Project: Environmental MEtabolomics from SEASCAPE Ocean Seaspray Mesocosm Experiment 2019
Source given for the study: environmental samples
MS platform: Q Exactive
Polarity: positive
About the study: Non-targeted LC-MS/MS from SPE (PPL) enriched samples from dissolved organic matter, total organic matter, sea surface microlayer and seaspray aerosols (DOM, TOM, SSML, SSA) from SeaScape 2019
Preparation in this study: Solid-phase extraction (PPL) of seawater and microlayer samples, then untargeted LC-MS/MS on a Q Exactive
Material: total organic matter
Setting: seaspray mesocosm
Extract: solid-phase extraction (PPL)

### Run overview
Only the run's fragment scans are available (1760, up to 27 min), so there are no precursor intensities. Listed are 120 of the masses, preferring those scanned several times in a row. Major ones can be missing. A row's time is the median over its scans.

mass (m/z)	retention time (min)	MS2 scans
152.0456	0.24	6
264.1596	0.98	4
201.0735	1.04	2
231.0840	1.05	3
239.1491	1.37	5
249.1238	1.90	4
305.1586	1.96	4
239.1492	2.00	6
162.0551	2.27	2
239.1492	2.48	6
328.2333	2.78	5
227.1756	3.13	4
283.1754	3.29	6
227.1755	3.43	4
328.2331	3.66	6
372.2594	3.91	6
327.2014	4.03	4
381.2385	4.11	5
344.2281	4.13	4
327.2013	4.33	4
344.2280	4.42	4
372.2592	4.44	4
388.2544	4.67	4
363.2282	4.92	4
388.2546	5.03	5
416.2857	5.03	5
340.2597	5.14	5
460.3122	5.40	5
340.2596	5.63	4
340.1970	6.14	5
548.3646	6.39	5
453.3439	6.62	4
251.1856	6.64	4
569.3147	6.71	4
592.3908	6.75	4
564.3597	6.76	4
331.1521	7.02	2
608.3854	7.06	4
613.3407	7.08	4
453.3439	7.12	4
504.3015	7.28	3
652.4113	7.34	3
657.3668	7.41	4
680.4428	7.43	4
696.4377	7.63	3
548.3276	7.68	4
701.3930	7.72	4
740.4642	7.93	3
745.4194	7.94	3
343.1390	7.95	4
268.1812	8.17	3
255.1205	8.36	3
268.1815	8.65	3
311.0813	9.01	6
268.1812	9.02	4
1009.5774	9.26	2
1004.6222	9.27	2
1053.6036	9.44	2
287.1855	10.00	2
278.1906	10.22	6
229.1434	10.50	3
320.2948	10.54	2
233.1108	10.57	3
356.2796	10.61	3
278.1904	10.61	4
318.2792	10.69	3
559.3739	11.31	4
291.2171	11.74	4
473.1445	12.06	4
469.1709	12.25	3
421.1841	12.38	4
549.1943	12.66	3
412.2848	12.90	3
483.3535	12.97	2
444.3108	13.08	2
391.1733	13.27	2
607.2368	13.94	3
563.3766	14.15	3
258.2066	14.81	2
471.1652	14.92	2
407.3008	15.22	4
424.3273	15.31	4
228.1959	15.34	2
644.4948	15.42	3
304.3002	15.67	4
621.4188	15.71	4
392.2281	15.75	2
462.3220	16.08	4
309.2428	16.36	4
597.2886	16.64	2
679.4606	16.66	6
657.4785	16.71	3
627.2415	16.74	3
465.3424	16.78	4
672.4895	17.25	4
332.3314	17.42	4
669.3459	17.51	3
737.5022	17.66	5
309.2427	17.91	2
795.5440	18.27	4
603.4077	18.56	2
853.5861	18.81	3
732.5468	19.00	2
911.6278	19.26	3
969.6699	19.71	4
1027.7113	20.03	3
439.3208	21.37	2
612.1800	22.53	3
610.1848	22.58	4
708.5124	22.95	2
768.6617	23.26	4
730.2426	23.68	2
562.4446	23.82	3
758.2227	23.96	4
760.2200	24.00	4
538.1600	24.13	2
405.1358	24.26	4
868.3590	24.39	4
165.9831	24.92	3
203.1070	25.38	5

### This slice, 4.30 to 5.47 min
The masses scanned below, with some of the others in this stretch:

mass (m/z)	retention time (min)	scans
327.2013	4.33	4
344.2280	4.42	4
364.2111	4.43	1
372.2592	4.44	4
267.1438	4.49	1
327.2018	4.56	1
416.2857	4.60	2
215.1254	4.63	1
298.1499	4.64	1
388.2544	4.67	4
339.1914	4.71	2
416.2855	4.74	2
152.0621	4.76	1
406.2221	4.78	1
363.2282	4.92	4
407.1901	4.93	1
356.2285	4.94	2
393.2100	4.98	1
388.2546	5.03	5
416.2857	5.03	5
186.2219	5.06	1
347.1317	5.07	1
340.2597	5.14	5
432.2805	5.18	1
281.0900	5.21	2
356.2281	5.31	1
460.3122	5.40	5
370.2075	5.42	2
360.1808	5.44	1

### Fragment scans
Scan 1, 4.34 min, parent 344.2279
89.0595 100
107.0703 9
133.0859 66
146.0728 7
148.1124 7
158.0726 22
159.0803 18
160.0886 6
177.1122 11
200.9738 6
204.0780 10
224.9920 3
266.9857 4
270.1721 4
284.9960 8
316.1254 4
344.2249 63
heptaethylene glycol, OCCOCCOCCOCCOCCOCCOCCO; C14H30O8, [M+NH4]+. No standard was run.
Peaks:
  m/z 344.2249 precursor
  m/z 177.1122 C8H17O4+
  m/z 159.0803 C11H11O+
  m/z 158.0726 C11H10O+•
  m/z 133.0859 C6H13O3+
  m/z 107.0703 C4H11O3+
  m/z 89.0595 C4H9O2+
Ranked candidates for C14H30O8 [M+NH4]+:
  heptaethylene glycol, OCCOCCOCCOCCOCCOCCOCCO (0.92)
  something else (0.08)

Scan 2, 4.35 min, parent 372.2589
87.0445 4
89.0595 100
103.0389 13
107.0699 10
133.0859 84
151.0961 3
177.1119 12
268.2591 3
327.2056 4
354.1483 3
Ion C16H38NO8+, likely [M+NH4]+ of C16H34O8; structure open. Likely class: Organooxygen compounds.
Peaks:
  m/z 177.1119 C8H17O4+
  m/z 133.0859 C6H13O3+
  m/z 107.0699 C4H11O3+
  m/z 103.0389 C4H7O3+
  m/z 89.0595 C4H9O2+

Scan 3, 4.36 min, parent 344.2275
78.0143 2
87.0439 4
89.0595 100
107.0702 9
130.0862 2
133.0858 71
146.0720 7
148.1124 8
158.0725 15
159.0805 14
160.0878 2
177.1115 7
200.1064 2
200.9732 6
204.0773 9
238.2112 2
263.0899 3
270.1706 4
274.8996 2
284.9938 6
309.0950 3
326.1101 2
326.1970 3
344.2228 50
heptaethylene glycol, OCCOCCOCCOCCOCCOCCOCCO; C14H30O8, [M+NH4]+. No standard was run.
Peaks:
  m/z 177.1115 C8H17O4+
  m/z 159.0805 C11H11O+
  m/z 158.0725 C11H10O+•
  m/z 133.0858 C6H13O3+
  m/z 107.0702 C4H11O3+
  m/z 89.0595 C4H9O2+
Ranked candidates for C14H30O8 [M+NH4]+:
  heptaethylene glycol, OCCOCCOCCOCCOCCOCCOCCO (0.91)
  something else (0.09)

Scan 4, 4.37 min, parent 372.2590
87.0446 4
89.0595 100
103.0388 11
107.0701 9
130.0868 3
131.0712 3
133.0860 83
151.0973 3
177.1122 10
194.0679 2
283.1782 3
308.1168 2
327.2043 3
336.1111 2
Ion C16H38NO8+, likely [M+NH4]+ of C16H34O8; structure open.
Peaks:
  m/z 177.1122 C8H17O4+
  m/z 133.0860 C6H13O3+
  m/z 107.0701 C4H11O3+
  m/z 103.0388 C4H7O3+
  m/z 89.0595 C4H9O2+

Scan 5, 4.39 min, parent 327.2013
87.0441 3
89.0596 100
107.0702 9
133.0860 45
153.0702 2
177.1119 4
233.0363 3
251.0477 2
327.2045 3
heptaethylene glycol, OCCOCCOCCOCCOCCOCCOCCO; C14H30O8, [M+H]+. No standard was run.
Peaks:
  m/z 327.2045 precursor
  m/z 133.0860 C6H13O3+
  m/z 107.0702 C4H11O3+
  m/z 89.0596 C4H9O2+
Ranked candidates for C14H30O8 [M+H]+:
  heptaethylene glycol, OCCOCCOCCOCCOCCOCCOCCO (0.92)
  something else (0.08)

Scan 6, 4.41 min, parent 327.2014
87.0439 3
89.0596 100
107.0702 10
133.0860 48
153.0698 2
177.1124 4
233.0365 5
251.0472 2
heptaethylene glycol, OCCOCCOCCOCCOCCOCCOCCO; C14H30O8, [M+H]+. No standard was run.
Peaks:
  m/z 177.1124 C8H17O4+
  m/z 133.0860 C6H13O3+
  m/z 107.0702 C4H11O3+
  m/z 89.0596 C4H9O2+
Ranked candidates for C14H30O8 [M+H]+:
  heptaethylene glycol, OCCOCCOCCOCCOCCOCCOCCO (0.92)
  something else (0.08)

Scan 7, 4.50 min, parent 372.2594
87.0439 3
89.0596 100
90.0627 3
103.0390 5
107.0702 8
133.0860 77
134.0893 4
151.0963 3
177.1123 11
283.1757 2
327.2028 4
Ion C16H38NO8+, likely [M+NH4]+ of C16H34O8; structure open. Likely class: Organooxygen compounds.
Peaks:
  m/z 177.1123 C8H17O4+
  m/z 133.0860 C6H13O3+
  m/z 107.0702 C4H11O3+
  m/z 103.0390 C4H7O3+
  m/z 89.0596 C4H9O2+

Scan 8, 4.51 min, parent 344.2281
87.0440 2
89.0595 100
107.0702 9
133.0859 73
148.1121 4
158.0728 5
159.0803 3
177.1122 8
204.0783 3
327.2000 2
heptaethylene glycol, OCCOCCOCCOCCOCCOCCOCCO; C14H30O8, [M+NH4]+. No standard was run.
Peaks:
  m/z 177.1122 C8H17O4+
  m/z 133.0859 C6H13O3+
  m/z 107.0702 C4H11O3+
  m/z 89.0595 C4H9O2+
Ranked candidates for C14H30O8 [M+NH4]+:
  heptaethylene glycol, OCCOCCOCCOCCOCCOCCOCCO (0.94)
  something else (0.06)

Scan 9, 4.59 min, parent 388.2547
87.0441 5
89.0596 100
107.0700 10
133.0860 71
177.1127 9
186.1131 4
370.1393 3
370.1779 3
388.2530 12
Octaethylene glycol, OCCOCCOCCOCCOCCOCCOCCOCCO; C16H34O9, [M+NH4]+. No standard was run.
Peaks:
  m/z 388.2530 precursor
  m/z 177.1127 C8H17O4+
  m/z 133.0860 C6H13O3+
  m/z 107.0700 C4H11O3+
  m/z 89.0596 C4H9O2+
  m/z 87.0441 C4H7O2+
Ranked candidates for C16H34O9 [M+NH4]+:
  Octaethylene glycol, OCCOCCOCCOCCOCCOCCOCCOCCO (0.91)
  something else (0.09)

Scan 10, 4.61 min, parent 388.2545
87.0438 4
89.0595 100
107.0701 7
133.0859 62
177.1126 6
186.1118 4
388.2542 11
Octaethylene glycol, OCCOCCOCCOCCOCCOCCOCCOCCO; C16H34O9, [M+NH4]+. No standard was run.
Peaks:
  m/z 388.2542 precursor
  m/z 177.1126 C8H17O4+
  m/z 133.0859 C6H13O3+
  m/z 107.0701 C4H11O3+
  m/z 89.0595 C4H9O2+
Ranked candidates for C16H34O9 [M+NH4]+:
  Octaethylene glycol, OCCOCCOCCOCCOCCOCCOCCOCCO (0.91)
  something else (0.09)

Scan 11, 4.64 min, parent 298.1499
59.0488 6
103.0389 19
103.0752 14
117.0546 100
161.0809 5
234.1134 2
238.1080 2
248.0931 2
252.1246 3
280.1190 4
Tentatively COC(=O)COCCOCCOCCOCC(=O)O (C11H20O8, [M+NH4]+). Likely class: Carboxylic acids and derivatives.
Peaks:
  m/z 161.0809 C7H13O4+
  m/z 117.0546 C5H9O3+
  m/z 103.0752 C5H11O2+
  m/z 103.0389 C4H7O3+
  m/z 59.0488 C3H7O+
Ranked candidates for C11H20O8 [M+NH4]+:
  COC(=O)COCCOCCOCCOCC(=O)O (0.55)
  something else (0.45)

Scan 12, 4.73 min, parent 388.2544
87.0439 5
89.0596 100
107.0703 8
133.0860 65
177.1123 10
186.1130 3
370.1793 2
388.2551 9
Octaethylene glycol, OCCOCCOCCOCCOCCOCCOCCOCCO; C16H34O9, [M+NH4]+. No standard was run.
Peaks:
  m/z 388.2551 precursor
  m/z 177.1123 C8H17O4+
  m/z 133.0860 C6H13O3+
  m/z 107.0703 C4H11O3+
  m/z 89.0596 C4H9O2+
  m/z 87.0439 C4H7O2+
Ranked candidates for C16H34O9 [M+NH4]+:
  Octaethylene glycol, OCCOCCOCCOCCOCCOCCOCCOCCO (0.91)
  something else (0.09)

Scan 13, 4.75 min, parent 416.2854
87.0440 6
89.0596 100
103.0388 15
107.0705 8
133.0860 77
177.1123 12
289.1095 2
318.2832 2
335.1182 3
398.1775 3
Ion C18H42NO9+, likely [M+NH4]+ of C18H38O9; structure open. Likely class: Organooxygen compounds.
Peaks:
  m/z 177.1123 C8H17O4+
  m/z 133.0860 C6H13O3+
  m/z 107.0705 C4H11O3+
  m/z 103.0388 C4H7O3+
  m/z 89.0596 C4H9O2+
  m/z 87.0440 C4H7O2+

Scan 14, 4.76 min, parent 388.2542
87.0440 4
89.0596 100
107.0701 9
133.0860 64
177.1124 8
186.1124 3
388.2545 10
Octaethylene glycol, OCCOCCOCCOCCOCCOCCOCCOCCO; C16H34O9, [M+NH4]+. No standard was run. Likely class: Organooxygen compounds.
Peaks:
  m/z 388.2545 precursor
  m/z 177.1124 C8H17O4+
  m/z 133.0860 C6H13O3+
  m/z 107.0701 C4H11O3+
  m/z 89.0596 C4H9O2+
Ranked candidates for C16H34O9 [M+NH4]+:
  Octaethylene glycol, OCCOCCOCCOCCOCCOCCOCCOCCO (0.91)
  something else (0.09)

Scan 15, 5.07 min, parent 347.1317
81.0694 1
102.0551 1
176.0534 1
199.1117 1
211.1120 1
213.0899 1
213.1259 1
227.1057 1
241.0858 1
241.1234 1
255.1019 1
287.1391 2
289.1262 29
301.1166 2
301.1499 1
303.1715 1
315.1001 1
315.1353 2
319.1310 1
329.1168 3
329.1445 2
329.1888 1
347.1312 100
Tentative composition C13H24NaO9+.
Peaks:
  m/z 347.1312 precursor
  m/z 289.1262 C11H22NaO7+
Ranked candidates for C13H24O9 [M+Na]+:
  COC(=O)COCCOCCOCCOCCOCC(=O)O (0.46)
  something else (0.54)

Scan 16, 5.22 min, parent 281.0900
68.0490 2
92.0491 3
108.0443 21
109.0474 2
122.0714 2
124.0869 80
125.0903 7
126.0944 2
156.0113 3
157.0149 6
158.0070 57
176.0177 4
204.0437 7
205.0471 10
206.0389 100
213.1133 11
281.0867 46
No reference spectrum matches. No formula scored well. Low-mass fragments fit 124.0869 C6H10N3+, 108.0443 C6H6NO+.

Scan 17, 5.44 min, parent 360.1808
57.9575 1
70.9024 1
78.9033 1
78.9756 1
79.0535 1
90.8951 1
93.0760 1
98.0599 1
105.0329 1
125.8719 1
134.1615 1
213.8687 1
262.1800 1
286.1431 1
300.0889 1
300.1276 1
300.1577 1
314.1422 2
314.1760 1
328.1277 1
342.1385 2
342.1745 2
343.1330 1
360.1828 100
Tentative composition C20H26NO5+.

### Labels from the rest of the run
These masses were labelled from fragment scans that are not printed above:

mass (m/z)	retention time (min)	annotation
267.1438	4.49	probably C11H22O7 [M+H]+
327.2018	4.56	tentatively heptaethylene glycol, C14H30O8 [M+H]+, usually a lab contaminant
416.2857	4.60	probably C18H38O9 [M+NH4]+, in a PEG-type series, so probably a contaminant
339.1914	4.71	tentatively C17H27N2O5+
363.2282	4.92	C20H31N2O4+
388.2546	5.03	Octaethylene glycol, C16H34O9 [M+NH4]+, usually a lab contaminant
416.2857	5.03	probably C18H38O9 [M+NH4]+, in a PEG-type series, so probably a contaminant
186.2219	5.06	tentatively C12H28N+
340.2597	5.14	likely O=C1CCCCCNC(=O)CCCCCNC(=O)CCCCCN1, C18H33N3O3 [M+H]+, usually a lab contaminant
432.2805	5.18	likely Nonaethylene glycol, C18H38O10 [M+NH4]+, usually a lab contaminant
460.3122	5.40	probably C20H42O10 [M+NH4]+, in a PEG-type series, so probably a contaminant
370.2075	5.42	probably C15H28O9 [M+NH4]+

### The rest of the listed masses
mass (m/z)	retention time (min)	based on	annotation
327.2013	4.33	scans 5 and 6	heptaethylene glycol, C14H30O8 [M+H]+, usually a lab contaminant
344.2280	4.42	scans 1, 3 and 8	heptaethylene glycol, C14H30O8 [M+NH4]+, usually a lab contaminant
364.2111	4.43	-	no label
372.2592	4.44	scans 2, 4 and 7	probably C16H34O8 [M+NH4]+, in a PEG-type series, so probably a contaminant
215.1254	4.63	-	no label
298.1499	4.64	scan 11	tentatively COC(=O)COCCOCCOCCOCC(=O)O, C11H20O8 [M+NH4]+, usually a lab contaminant
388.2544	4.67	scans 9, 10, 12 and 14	Octaethylene glycol, C16H34O9 [M+NH4]+, usually a lab contaminant
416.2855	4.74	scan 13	probably C18H38O9 [M+NH4]+, in a PEG-type series, so probably a contaminant
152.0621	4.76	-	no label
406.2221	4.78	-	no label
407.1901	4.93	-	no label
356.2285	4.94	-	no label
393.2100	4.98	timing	probably [M+Na]+ of the molecule that gives 388.2546 (Octaethylene glycol), usually a lab contaminant
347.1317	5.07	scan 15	tentatively C13H24NaO9+
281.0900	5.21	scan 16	no label
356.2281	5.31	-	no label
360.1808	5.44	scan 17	tentatively C20H26NO5+

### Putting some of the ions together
- At 5.03 min, 2 masses probably come from one molecule, Octaethylene glycol (C16H34O9), usually a lab contaminant: 388.2546 [M+NH4]+ and 393.2100 [M+Na]+.